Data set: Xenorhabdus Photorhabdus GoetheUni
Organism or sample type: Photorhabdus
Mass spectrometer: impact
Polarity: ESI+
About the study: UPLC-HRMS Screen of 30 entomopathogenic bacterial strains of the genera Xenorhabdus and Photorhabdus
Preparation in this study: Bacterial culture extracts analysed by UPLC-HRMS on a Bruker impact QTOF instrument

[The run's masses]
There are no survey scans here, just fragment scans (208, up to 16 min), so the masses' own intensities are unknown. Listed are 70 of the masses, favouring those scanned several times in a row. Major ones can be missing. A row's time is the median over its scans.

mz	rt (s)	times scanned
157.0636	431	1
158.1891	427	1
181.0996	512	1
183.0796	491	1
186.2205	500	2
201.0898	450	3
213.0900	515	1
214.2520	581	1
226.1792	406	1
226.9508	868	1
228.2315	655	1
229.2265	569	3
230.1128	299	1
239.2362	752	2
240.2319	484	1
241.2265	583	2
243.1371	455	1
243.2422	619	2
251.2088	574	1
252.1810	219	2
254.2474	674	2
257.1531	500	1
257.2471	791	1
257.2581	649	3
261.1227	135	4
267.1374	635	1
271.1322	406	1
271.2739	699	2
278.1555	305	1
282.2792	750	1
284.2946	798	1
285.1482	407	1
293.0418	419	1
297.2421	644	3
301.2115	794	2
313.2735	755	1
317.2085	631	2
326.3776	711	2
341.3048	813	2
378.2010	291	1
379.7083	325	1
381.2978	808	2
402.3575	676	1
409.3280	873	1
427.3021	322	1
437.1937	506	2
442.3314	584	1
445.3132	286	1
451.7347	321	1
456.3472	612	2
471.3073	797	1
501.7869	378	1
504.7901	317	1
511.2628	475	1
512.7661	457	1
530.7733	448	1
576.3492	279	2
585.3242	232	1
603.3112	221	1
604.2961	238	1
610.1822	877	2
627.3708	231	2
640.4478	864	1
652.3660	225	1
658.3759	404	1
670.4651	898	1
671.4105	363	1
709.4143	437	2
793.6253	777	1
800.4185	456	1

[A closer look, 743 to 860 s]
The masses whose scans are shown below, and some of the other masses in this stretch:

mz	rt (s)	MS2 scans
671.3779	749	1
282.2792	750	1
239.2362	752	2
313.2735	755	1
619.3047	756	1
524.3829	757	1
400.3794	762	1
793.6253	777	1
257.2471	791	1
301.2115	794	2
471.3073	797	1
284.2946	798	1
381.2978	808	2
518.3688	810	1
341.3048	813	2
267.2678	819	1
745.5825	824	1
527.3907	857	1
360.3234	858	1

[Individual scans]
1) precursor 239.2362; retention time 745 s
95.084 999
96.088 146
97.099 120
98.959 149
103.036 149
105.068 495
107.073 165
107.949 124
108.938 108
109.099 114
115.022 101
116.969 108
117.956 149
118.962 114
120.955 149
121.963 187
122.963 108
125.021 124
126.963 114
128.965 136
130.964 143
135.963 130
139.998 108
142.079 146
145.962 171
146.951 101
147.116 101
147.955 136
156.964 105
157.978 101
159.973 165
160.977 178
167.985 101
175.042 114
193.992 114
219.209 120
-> Tentative composition C16H31O+. Some main peaks are unassigned, so the spectrum may be mixed.

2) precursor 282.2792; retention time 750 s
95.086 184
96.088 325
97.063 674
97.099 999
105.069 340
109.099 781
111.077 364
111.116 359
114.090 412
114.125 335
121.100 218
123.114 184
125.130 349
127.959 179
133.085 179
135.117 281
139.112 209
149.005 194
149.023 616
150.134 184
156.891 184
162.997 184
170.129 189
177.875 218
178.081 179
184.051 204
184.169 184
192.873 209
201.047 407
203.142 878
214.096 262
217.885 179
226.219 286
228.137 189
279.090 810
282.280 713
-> Small ions: 139.112 C9H15O+, 125.130 C9H17+, 114.125 C7H16N+, 111.116 C8H15+, 97.099 C7H13+, 95.086 C7H11+. No confident formula. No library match.

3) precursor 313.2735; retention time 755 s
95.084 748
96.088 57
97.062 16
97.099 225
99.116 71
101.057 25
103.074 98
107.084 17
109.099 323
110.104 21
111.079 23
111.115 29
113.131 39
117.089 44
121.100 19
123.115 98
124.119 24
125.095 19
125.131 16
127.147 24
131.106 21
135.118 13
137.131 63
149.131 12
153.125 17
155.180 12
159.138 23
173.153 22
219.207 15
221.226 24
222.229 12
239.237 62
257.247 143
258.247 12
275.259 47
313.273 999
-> Likely the lipid MG 16:0 (C19H38O4, [M+H-H2O]+).
Fragment ions: 95.084: C7H11+; 97.099: C7H13+; 99.116: C7H15+; 103.074: C5H11O2+; 109.099: C8H13+; 113.131: C8H17+; 117.089: C6H13O2+; 123.115: C9H15+; 137.131: C10H17+; 239.237: C16H31O+ loss of C3H6O2; 257.247: C16H33O2+ loss of C3H4O; 313.273: precursor

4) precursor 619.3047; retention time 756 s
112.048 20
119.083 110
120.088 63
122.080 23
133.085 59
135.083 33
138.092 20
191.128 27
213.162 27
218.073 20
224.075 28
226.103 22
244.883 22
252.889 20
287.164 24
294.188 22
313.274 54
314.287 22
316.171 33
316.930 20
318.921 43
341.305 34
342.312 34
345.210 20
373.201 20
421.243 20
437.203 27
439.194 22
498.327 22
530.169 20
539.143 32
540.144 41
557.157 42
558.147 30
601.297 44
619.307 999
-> Small ions: 138.092 C8H12NO+, 122.080 C4H12NO3+, 112.048 C4H6N3O+. No confident formula. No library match.

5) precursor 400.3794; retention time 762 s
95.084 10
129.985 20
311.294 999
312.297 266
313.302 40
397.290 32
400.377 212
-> Tentatively 2-hydroxyethyl-dimethyl-(2-octadecanoyloxyethyl)azanium, CCCCCCCCCCCCCCCCCC(=O)OCC[N+](C)(C)CCO or a related isomer (C24H50NO3, [M]+).
Fragment ions: 311.294: C20H39O2+ loss of C4H11NO; 400.377: precursor

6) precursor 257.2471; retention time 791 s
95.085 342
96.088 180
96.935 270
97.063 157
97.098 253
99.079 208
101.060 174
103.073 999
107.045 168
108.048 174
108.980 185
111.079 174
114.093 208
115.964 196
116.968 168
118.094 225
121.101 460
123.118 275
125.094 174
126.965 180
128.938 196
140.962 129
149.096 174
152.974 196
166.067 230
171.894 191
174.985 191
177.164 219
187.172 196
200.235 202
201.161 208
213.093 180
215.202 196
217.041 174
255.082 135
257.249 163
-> Tentative composition C16H33O2+. Some main peaks are unassigned, so the spectrum may be mixed.

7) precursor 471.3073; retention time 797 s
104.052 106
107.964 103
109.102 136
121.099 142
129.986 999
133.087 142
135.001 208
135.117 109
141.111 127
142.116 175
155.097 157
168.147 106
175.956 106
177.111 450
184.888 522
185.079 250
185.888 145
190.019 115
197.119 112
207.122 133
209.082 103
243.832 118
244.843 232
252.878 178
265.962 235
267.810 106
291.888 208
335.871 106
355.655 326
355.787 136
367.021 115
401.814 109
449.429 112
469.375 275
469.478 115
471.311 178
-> Small ions: 135.117 C10H15+, 109.102 C8H13+. No confident formula. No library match.

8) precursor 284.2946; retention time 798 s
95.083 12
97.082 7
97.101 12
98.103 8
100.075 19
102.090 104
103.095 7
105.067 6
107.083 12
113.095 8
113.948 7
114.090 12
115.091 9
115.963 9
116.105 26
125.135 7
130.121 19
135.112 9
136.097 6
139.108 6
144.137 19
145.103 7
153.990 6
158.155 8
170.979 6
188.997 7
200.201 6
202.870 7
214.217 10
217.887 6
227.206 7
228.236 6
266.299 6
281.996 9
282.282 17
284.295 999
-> Ion C18H38NO+, likely [M+H]+ of C18H37NO; structure open.
Candidates for C18H37NO [M+H]+, with the chance of each: 38% N,N-dimethylhexadecanamide, CCCCCCCCCCCCCCCC(=O)N(C)C; 62% other
Fragment ions: 97.101: C7H13+; 100.075: C5H10NO+; 102.090: C5H12NO+; 113.095: C7H13O+; 114.090: C6H12NO+; 116.105: C6H14NO+; 130.121: C7H16NO+; 144.137: C8H18NO+; 200.201: C12H26NO+ loss of C6H12; 284.295: precursor

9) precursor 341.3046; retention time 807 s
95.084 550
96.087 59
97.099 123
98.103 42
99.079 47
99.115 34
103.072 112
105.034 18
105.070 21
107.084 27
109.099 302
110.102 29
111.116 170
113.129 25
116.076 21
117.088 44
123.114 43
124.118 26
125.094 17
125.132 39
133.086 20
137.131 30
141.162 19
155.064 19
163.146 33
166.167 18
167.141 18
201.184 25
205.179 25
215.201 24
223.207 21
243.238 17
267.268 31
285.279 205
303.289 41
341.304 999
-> Tentative composition C21H41O3+.
Fragment ions: 95.084: C7H11+; 97.099: C7H13+; 99.079: C6H11O+; 99.115: C7H15+; 107.084: C8H11+; 109.099: C8H13+; 111.116: C8H15+; 117.088: C6H13O2+; 123.114: C9H15+; 125.132: C9H17+; 137.131: C10H17+; 163.146: C12H19+; 201.184: C12H25O2+; 205.179: C11H25O3+; 267.268: C18H35O+ loss of C3H6O2; 285.279: C18H37O2+ loss of C3H4O; 303.289: C18H39O3+ loss of C3H2; 341.304: precursor

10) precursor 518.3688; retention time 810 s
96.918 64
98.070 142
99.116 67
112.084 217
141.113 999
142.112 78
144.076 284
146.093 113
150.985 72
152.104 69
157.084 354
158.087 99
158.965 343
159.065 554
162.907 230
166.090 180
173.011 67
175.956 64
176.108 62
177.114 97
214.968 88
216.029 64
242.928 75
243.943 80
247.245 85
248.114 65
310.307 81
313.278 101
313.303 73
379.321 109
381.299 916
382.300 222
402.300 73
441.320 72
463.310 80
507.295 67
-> Tentative composition C27H52NO8+. This scan alone may not settle the call.
Fragment ions: 99.116: C7H15+; 152.104: C9H14NO+; 157.084: C8H13O3+; 159.065: C7H11O4+; 310.307: C20H40NO+; 379.321: C24H43O3+; 381.299: C23H41O4+; 402.300: C25H40NO3+; 441.320: C25H45O6+ loss of C2H7NO2

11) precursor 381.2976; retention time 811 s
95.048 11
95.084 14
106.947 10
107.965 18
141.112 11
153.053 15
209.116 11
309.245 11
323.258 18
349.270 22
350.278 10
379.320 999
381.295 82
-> Tentative composition C21H42NaO4+. This scan alone may not settle the call. Some main peaks are unassigned, so the spectrum may be mixed.

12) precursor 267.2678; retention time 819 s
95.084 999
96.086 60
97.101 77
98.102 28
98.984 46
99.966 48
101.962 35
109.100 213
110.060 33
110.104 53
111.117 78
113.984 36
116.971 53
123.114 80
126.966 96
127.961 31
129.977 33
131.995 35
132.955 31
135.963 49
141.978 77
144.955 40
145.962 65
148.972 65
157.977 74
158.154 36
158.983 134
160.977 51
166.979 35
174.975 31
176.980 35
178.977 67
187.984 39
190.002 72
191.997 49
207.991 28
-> Ion formula C18H35O+; adduct and structure open.
Fragment ions: 95.084: C7H11+; 97.101: C7H13+; 109.100: C8H13+; 111.117: C8H15+; 123.114: C9H15+

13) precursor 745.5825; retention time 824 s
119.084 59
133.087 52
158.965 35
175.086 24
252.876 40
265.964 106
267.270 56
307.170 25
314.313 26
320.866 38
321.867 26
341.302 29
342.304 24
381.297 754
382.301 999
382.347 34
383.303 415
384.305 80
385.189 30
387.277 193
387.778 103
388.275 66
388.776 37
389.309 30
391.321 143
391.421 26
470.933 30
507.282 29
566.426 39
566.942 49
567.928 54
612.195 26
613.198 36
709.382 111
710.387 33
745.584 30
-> Candidate ion formulas, none certain: C41H82N2O7P+, score 0.13. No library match.

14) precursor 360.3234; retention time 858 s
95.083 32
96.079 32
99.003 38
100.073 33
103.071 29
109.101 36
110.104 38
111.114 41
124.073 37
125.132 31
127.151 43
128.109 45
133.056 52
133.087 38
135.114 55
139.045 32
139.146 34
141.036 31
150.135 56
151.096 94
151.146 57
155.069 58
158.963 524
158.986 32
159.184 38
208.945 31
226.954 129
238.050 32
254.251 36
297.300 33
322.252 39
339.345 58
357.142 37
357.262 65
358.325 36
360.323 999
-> Ion formula C22H43NNaO+; adduct and structure open. This ion alone may not settle the call.

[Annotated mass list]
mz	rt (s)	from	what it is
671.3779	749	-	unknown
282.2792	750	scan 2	unknown
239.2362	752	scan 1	tentatively C16H31O+ (the spectrum may be mixed)
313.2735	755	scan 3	likely MG 16:0, C19H38O4 [M+H-H2O]+
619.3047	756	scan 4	unknown
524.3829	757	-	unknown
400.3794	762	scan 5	tentatively 2-hydroxyethyl-dimethyl-(2-octadecanoyloxyethyl)azanium or an isomer, C24H50NO3 [M]+, usually a lab contaminant
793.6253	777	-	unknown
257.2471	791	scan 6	tentatively C16H33O2+ (the spectrum may be mixed)
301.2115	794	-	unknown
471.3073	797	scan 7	unknown
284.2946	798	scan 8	probably C18H37NO [M+H]+
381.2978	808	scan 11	tentatively C21H42NaO4+ (the spectrum may be mixed)
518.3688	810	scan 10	tentatively C27H52NO8+
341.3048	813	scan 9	tentatively C21H41O3+
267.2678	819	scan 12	C18H35O+
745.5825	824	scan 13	unknown
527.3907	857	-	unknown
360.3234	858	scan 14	probably C22H43NNaO+